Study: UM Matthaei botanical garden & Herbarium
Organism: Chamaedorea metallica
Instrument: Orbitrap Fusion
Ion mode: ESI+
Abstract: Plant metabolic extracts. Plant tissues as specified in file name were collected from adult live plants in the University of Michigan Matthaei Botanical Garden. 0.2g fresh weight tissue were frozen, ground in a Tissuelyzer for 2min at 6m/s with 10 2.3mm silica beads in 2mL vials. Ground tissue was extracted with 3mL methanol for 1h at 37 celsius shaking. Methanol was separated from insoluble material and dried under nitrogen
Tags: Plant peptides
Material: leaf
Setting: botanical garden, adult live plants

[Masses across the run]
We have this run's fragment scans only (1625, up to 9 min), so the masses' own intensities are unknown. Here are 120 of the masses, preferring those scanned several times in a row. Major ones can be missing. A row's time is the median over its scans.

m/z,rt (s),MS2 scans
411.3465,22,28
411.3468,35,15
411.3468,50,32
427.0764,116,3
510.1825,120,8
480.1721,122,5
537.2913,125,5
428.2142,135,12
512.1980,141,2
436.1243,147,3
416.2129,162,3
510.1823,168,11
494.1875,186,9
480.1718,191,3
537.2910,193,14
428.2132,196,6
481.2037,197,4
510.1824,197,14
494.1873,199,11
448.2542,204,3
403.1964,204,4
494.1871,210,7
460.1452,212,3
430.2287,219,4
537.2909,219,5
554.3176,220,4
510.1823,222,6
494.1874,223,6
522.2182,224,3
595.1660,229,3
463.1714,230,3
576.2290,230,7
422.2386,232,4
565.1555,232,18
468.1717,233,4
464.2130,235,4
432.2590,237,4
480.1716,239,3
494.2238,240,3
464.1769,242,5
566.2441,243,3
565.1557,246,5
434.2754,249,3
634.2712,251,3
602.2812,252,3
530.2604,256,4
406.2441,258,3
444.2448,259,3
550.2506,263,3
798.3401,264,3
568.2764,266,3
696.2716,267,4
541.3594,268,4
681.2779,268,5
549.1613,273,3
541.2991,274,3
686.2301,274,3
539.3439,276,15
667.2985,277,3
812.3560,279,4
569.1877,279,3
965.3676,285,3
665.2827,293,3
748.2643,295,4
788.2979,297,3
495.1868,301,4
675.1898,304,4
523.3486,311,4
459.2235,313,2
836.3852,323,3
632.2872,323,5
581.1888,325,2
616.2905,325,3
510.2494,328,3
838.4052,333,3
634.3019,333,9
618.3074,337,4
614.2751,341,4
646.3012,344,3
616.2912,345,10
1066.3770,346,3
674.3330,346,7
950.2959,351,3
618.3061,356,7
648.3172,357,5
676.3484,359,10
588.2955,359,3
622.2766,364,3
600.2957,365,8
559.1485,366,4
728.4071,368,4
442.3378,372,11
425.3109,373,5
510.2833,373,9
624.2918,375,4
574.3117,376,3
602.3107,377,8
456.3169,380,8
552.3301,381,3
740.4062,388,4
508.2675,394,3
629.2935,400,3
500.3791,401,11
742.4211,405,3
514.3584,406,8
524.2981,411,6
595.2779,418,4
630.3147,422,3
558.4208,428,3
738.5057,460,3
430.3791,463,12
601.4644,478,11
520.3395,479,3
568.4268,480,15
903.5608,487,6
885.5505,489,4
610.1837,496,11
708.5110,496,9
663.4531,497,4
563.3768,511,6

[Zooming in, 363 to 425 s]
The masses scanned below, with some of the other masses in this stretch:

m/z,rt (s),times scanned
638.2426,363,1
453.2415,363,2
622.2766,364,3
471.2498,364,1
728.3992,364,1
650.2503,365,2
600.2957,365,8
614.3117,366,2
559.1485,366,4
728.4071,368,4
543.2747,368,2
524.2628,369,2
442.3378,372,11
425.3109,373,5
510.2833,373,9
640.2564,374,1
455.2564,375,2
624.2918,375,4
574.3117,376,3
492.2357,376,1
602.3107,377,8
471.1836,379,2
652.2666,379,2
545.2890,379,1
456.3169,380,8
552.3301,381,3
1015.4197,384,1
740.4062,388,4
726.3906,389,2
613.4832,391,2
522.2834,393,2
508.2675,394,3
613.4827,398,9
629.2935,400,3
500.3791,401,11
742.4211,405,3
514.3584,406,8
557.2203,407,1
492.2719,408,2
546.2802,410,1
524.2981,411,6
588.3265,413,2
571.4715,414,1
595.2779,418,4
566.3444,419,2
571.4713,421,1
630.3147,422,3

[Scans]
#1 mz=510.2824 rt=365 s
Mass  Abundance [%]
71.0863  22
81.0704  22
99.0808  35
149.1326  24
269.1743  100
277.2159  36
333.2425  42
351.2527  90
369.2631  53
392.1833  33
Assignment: Losses from the precursor: C2H8NO4P to 369.2631. Peaks explained: 369.2631 C21H37O5+, 351.2527 C21H35O4+, 269.1743 C15H25O4+. Best ion formula, uncertain: C23H45NO9P+.

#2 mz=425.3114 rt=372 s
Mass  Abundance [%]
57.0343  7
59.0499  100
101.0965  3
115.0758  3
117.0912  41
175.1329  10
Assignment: Assigned product ions: 117.0912 C6H13O2+, 59.0499 C3H7O+. [M+H]+ of PPG (7) (C21H44O8); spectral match. CC(O)COC(C)COC(C)COC(C)COC(C)COC(C)COC(C)CO

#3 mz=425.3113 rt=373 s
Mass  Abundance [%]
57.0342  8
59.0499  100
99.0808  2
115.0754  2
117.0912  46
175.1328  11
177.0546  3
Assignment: Assigned ions: 117.0912 C6H13O2+, 59.0499 C3H7O+. Putatively PPG (7) (C21H44O8, [M+H]+): CC(O)COC(C)COC(C)COC(C)COC(C)COC(C)COC(C)CO. (Organooxygen compounds)

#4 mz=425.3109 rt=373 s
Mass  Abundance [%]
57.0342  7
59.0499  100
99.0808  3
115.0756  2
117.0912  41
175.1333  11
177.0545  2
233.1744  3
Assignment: Putatively PPG (7) (C21H44O8, [M+H]+): CC(O)COC(C)COC(C)COC(C)COC(C)COC(C)COC(C)CO. (Organic oxygen compounds / Organooxygen compounds)

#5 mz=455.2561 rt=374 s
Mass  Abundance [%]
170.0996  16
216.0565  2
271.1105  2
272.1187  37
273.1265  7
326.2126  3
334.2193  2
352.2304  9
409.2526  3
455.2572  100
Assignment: Ranked ion formulas (unconfirmed): C23H39N2O5S+, score 0.20. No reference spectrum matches.

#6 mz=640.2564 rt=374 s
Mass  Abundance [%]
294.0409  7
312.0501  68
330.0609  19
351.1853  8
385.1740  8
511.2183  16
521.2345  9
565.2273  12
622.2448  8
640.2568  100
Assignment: Losses from the precursor: H2O to 622.2448, C2H5NO2 to 565.2273. Ranked ion formulas (unconfirmed): C25H42N3O16+, score 0.58; C32H43NNaO9S+, score 0.15. The first would be C25H41N3O16 as [M+H]+. If C25H42N3O16+: assigned product ions: 622.2448 C25H40N3O15+, 565.2273 C23H37N2O14+, 521.2345 C22H37N2O12+, 330.0609 C16H12NO7+, 312.0501 C16H10NO6+. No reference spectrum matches.

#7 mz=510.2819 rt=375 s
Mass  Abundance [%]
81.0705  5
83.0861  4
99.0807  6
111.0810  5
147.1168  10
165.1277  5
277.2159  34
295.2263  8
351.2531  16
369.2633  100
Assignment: Peaks explained: 369.2633 C21H37O5+, 351.2531 C21H35O4+, 277.2159 C18H29O2+, 147.1168 C11H15+. C23H45NO9P+ fits the precursor's mass; [M+H]+ of C23H44NO9P. Structure not assigned.

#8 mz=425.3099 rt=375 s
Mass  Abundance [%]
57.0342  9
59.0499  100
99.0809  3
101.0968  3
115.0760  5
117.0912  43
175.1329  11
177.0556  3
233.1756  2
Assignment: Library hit: PPG (7); C21H44O8; [M+H]+; CC(O)COC(C)COC(C)COC(C)COC(C)COC(C)COC(C)CO.

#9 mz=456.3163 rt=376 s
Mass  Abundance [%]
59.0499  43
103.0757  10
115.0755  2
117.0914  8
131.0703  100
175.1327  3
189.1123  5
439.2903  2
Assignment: Likely formula C21H42O9 ([M+NH4]+, ion C21H46NO9+).
Chance of each structure for C21H42O9 [M+NH4]+:
CC(O)COC(C)COC(C)COC(C)COC(C)COC(C)COC(C)C(=O)O (in silico) 15%
CC(O)COC(C)COC(C)COC(C)COC(C)COC(C)COCCC(=O)O 5%
none of these 80%

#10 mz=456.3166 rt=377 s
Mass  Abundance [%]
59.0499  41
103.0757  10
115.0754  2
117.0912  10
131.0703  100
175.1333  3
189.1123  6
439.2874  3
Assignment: Fragments: 131.0703 C6H11O3+, 117.0912 C6H13O2+, 103.0757 C5H11O2+, 59.0499 C3H7O+. Likely formula C21H42O9 ([M+NH4]+, ion C21H46NO9+). Class: Organooxygen compounds.
Chance of each structure for C21H42O9 [M+NH4]+:
CC(O)COC(C)COC(C)COC(C)COC(C)COC(C)COC(C)C(=O)O (in silico) 15%
CC(O)COC(C)COC(C)COC(C)COC(C)COC(C)COCCC(=O)O 5%
none of these 80%

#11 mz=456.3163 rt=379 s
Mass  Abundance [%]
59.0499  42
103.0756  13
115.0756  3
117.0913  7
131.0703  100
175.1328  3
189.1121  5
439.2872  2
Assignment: Likely formula C21H42O9 ([M+NH4]+, ion C21H46NO9+). Class: Organooxygen compounds.
Chance of each structure for C21H42O9 [M+NH4]+:
CC(O)COC(C)COC(C)COC(C)COC(C)COC(C)COC(C)C(=O)O (in silico) 15%
CC(O)COC(C)COC(C)COC(C)COC(C)COC(C)COCCC(=O)O 5%
none of these 80%

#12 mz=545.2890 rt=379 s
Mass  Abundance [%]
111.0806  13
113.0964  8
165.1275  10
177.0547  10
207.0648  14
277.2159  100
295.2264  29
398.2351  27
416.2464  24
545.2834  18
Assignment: Losses from the precursor: C5H7NO3 to 416.2464. Low-mass fragments fit 113.0964 C7H13O+. Ranked ion formulas (unconfirmed): C26H45N2O8S+, score 0.27. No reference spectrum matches.

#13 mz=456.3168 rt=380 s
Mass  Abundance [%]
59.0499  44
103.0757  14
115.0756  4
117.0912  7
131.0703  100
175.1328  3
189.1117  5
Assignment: Likely formula C21H42O9 ([M+NH4]+, ion C21H46NO9+). Class: Organooxygen compounds.
Chance of each structure for C21H42O9 [M+NH4]+:
CC(O)COC(C)COC(C)COC(C)COC(C)COC(C)COC(C)C(=O)O (in silico) 15%
CC(O)COC(C)COC(C)COC(C)COC(C)COC(C)COCCC(=O)O 5%
none of these 80%

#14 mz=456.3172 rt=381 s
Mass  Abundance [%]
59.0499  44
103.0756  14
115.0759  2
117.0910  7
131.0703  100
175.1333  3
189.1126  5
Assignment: Likely formula C21H42O9 ([M+NH4]+, ion C21H46NO9+). Class: Organooxygen compounds.
Chance of each structure for C21H42O9 [M+NH4]+:
CC(O)COC(C)COC(C)COC(C)COC(C)COC(C)COC(C)C(=O)O (in silico) 15%
CC(O)COC(C)COC(C)COC(C)COC(C)COC(C)COCCC(=O)O 5%
none of these 80%

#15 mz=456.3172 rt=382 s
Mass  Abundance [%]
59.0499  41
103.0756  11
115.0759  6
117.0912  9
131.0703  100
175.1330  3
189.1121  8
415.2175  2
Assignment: Fragment formulas: 189.1121 C9H17O4+, 131.0703 C6H11O3+, 117.0912 C6H13O2+, 115.0759 C6H11O2+, 103.0756 C5H11O2+, 59.0499 C3H7O+. Likely formula C21H42O9 ([M+NH4]+, ion C21H46NO9+). Class: Organooxygen compounds.
Chance of each structure for C21H42O9 [M+NH4]+:
CC(O)COC(C)COC(C)COC(C)COC(C)COC(C)COC(C)C(=O)O (in silico) 15%
CC(O)COC(C)COC(C)COC(C)COC(C)COC(C)COCCC(=O)O 5%
none of these 80%

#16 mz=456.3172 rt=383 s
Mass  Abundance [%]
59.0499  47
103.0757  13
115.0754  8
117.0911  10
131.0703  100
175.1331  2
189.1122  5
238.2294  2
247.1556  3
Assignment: Fragment formulas: 131.0703 C6H11O3+, 59.0499 C3H7O+. Likely formula C21H42O9 ([M+NH4]+, ion C21H46NO9+). Class: Organooxygen compounds.
Chance of each structure for C21H42O9 [M+NH4]+:
CC(O)COC(C)COC(C)COC(C)COC(C)COC(C)COC(C)C(=O)O (in silico) 15%
CC(O)COC(C)COC(C)COC(C)COC(C)COC(C)COCCC(=O)O 5%
none of these 80%

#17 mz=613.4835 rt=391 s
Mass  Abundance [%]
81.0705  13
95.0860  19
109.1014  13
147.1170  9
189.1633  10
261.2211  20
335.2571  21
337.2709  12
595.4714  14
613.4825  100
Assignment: Ion formula C39H65O5+; adduct and structure open. Class: Glycerolipids.

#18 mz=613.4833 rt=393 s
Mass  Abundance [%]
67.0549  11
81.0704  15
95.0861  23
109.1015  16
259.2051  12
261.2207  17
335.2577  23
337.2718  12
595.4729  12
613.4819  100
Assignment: Ion formula C39H65O5+; adduct and structure open. Class: Glycerolipids.

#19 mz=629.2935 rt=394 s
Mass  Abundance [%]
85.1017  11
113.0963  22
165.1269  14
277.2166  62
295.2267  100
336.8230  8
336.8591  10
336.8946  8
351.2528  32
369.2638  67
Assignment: Best ion formula, uncertain: C32H46NaO11+. Another ion of the same compound would help confirm this.

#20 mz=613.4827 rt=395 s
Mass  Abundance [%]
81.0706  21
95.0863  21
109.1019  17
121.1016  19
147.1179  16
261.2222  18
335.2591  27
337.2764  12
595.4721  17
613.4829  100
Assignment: Ion formula C39H65O5+; adduct and structure open. Class: Glycerolipids.

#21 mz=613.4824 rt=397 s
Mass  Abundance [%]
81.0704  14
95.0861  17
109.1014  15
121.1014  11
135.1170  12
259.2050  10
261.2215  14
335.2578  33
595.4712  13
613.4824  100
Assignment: Ion formula C39H65O5+; adduct and structure open.

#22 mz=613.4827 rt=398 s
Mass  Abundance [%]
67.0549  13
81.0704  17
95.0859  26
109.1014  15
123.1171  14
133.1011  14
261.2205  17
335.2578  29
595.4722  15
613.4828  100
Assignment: Assigned ions: 335.2578 C21H35O3+, 95.0859 C7H11+. Ion formula C39H65O5+; adduct and structure open. Class: Glycerolipids.

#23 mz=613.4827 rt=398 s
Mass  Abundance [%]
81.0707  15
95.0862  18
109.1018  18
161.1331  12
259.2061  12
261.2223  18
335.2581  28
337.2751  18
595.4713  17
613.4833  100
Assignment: Ion formula C39H65O5+; adduct and structure open.

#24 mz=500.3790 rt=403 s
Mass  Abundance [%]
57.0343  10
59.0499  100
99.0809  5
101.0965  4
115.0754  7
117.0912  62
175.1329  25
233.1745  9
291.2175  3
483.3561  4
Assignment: [M+NH4]+ of C24H50O9, probably PPG (8), CC(O)COC(C)COC(C)COC(C)COC(C)COC(C)COC(C)COC(C)CO. Class: Organooxygen compounds.
Chance of each structure for C24H50O9 [M+NH4]+:
PPG (8), CC(O)COC(C)COC(C)COC(C)COC(C)COC(C)COC(C)COC(C)CO 72%
CC(O)COC(C)COC(C)COC(C)COCC(C)OCC(C)OCC(C)OCC(C)O 6%
none of these 22%

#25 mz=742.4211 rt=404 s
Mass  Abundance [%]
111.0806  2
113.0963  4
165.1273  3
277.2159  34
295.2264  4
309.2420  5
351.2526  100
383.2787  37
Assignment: Ranked ion formulas (unconfirmed): C34H64NO16+, score 0.58. The first would be C34H60O16 as [M+NH4]+. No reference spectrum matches.

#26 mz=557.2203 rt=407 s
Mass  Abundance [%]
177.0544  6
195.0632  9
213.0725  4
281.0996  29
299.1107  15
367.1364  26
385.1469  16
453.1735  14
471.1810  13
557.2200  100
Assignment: Fragments: 367.1364 C16H24NaO8+, 281.0996 C12H18NaO6+. [M+Na]+ of C24H38O13, probably CC(O)CC(=O)OC(C)CC(=O)OC(C)CC(=O)OC(C)CC(=O)OC(C)CC(=O)OC(C)CC(=O)O. Class: Carboxylic acids and derivatives.
Chance of each structure for C24H38O13 [M+Na]+:
CC(O)CC(=O)OC(C)CC(=O)OC(C)CC(=O)OC(C)CC(=O)OC(C)CC(=O)OC(C)CC(=O)O 79%
none of these 21%

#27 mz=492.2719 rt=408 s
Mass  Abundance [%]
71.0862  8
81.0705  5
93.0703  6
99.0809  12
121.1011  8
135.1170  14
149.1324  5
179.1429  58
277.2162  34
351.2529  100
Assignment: Losses from the precursor: C2H8NO4P to 351.2529. Best ion formula, uncertain: C23H43NO8P+. Class: Glycerophospholipids.

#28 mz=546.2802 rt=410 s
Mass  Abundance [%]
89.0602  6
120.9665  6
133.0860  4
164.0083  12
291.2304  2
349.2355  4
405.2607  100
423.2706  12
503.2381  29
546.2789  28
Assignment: Losses from the precursor: C2H8NO4P to 405.2607. Likely formula C24H46NO9P ([M+Na]+, ion C24H46NNaO9P+). Class: Glycerophospholipids. Another ion of the same compound would help confirm this.

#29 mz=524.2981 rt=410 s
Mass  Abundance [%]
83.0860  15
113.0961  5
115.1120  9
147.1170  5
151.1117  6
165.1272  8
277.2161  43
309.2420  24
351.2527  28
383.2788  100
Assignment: Appears at about the same time as scan 28, and together they fit one molecule, C24H46NO9P, as [M+Na]+ there and [M+H]+ here. The ion is then C24H47NO9P+.

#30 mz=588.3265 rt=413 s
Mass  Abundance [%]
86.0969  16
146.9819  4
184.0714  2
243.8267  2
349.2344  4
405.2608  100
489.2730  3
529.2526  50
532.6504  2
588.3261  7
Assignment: Losses from the precursor: C3H9N to 529.2526. Fragments: 529.2526 C24H43NaO9P+, 405.2608 C22H38NaO5+, 86.0969 C5H12N+. Likely formula C27H52NO9P ([M+Na]+, ion C27H52NNaO9P+). Class: Glycerophospholipids.
Chance of each structure for C27H52NO9P [M+Na]+:
C[N+](C)(C)CCOP(=O)([O-])OCC(O)COC(=O)CCCCCCCCCC1CC1CCCCCC(=O)O (in silico) 9%
COC(=O)CCCCCCCC=CCCCCCCCC(=O)OC(CO)COP(=O)([O-])OCC[N+](C)(C)C (in silico) 3%
none of these 88%

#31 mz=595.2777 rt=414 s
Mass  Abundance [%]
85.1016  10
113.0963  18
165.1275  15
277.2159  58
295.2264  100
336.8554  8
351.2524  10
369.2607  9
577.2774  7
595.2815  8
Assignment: Low-mass fragments fit 85.1016 C6H13+. Ranked ion formulas (unconfirmed): C27H47O12S+, score 0.21. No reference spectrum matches.

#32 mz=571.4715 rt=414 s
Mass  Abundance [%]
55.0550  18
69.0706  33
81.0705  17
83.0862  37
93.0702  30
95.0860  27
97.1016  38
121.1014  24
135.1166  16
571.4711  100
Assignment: Fragments: 97.1016 C7H13+, 93.0702 C7H9+, 83.0862 C6H11+, 69.0706 C5H9+. Best ion formula, uncertain: C37H63O4+.

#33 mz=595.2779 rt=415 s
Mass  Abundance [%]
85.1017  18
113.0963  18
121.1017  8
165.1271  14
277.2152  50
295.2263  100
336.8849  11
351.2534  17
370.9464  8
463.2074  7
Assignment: Low-mass fragments fit 121.1017 C9H13+, 85.1017 C6H13+. No formula scored well. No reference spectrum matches.

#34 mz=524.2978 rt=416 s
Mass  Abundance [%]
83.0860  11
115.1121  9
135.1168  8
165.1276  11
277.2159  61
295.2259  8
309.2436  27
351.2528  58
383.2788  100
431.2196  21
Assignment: Comes out with scan 28, and together they fit one molecule, C24H46NO9P, as [M+Na]+ there and [M+H]+ here. That would make the ion C24H47NO9P+.

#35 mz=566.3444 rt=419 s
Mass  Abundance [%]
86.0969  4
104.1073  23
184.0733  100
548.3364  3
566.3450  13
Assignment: A weak lead: PC 19:1;O, C27H52NO9P, [M+H]+.

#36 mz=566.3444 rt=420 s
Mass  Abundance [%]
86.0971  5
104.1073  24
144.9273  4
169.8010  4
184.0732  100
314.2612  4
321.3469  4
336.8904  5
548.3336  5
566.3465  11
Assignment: Fragments: 184.0732 C5H15NO4P+, 104.1073 C5H14NO+. A weak lead: PC 19:1;O, C27H52NO9P, [M+H]+.

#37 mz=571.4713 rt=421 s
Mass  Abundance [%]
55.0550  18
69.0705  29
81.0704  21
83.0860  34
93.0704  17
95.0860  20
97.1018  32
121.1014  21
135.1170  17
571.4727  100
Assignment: Peaks explained: 97.1018 C7H13+, 83.0860 C6H11+, 69.0705 C5H9+. Best ion formula, uncertain: C37H63O4+.

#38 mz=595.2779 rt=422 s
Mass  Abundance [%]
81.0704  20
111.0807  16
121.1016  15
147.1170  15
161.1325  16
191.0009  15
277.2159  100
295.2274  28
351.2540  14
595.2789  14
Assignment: Low-mass fragments fit 161.1325 C12H17+, 147.1170 C11H15+, 121.1016 C9H13+, 111.0807 C7H11O+, 81.0704 C6H9+. Ranked ion formulas (unconfirmed): C27H47O12S+, score 0.72; C30H43O12+, score 0.08. The first would be C27H46O12S as [M+H]+. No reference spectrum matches.

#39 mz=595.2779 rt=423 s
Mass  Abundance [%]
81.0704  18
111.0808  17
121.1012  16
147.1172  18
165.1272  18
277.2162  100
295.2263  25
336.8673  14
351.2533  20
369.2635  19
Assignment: Low-mass fragments fit 147.1172 C11H15+, 121.1012 C9H13+, 111.0808 C7H11O+, 81.0704 C6H9+. Ranked ion formulas (unconfirmed): C27H47O12S+, score 0.63. The first would be C27H46O12S as [M+H]+. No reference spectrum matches.

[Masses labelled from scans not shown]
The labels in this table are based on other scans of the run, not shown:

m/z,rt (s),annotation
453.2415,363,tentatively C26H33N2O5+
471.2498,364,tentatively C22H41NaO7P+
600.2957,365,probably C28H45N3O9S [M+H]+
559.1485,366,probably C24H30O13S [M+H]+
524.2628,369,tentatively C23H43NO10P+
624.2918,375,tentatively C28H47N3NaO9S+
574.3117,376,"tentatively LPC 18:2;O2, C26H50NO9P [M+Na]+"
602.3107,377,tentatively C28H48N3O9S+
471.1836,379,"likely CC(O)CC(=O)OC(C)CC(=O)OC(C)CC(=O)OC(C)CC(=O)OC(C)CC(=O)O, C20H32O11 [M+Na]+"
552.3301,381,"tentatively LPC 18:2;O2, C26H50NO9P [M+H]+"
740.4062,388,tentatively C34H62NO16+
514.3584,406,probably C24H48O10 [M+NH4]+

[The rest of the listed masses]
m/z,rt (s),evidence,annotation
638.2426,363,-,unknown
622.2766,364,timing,probably [M+Na]+ of the molecule that gives 600.2957 (C28H45N3O9S)
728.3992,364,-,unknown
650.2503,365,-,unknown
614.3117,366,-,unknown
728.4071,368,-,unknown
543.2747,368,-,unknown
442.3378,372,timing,"probably [M+NH4]+ of the molecule that gives 425.3109 (putatively PPG (7)), usually a lab contaminant"
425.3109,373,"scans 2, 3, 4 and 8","putatively PPG (7), C21H44O8 [M+H]+, usually a lab contaminant"
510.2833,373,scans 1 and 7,probably C23H44NO9P [M+H]+
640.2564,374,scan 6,unknown
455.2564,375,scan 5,unknown
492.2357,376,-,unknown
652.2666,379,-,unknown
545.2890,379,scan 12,unknown
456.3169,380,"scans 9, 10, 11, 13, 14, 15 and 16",probably C21H42O9 [M+NH4]+
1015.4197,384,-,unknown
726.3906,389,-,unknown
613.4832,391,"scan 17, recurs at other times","C39H65O5+ (perhaps background, or a peak's tail)"
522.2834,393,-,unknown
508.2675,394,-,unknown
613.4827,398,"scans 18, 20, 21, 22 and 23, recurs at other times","C39H65O5+ (perhaps background, or a peak's tail)"
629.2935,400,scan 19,tentatively C32H46NaO11+
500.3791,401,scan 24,"likely PPG (8), C24H50O9 [M+NH4]+, usually a lab contaminant"
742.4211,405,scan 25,unknown
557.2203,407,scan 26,"likely CC(O)CC(=O)OC(C)CC(=O)OC(C)CC(=O)OC(C)CC(=O)OC(C)CC(=O)OC(C)CC(=O)O, C24H38O13 [M+Na]+, usually a lab contaminant"
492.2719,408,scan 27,tentatively C23H43NO8P+
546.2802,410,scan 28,probably C24H46NO9P [M+Na]+
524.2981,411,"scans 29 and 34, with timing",probably [M+H]+ of the molecule that gives 546.2802 (C24H46NO9P)
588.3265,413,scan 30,probably C27H52NO9P [M+Na]+
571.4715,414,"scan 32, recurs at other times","tentatively C37H63O4+ (perhaps background, or a peak's tail)"
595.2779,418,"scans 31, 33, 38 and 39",unknown
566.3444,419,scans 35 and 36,"tentatively PC 19:1;O, C27H52NO9P [M+H]+"
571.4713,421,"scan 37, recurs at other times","tentatively C37H63O4+ (perhaps background, or a peak's tail)"
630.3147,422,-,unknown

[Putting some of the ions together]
- At 365 s, 2 masses probably come from one molecule, C28H45N3O9S: 600.2957 [M+H]+ and 622.2766 [M+Na]+.
- At 373 s, 2 masses probably come from one molecule, putatively PPG (7) (C21H44O8), usually a lab contaminant: 425.3109 [M+H]+ and 442.3378 [M+NH4]+.
- At 410 s, 2 masses probably come from one molecule, C24H46NO9P: 546.2802 [M+Na]+ and 524.2981 [M+H]+.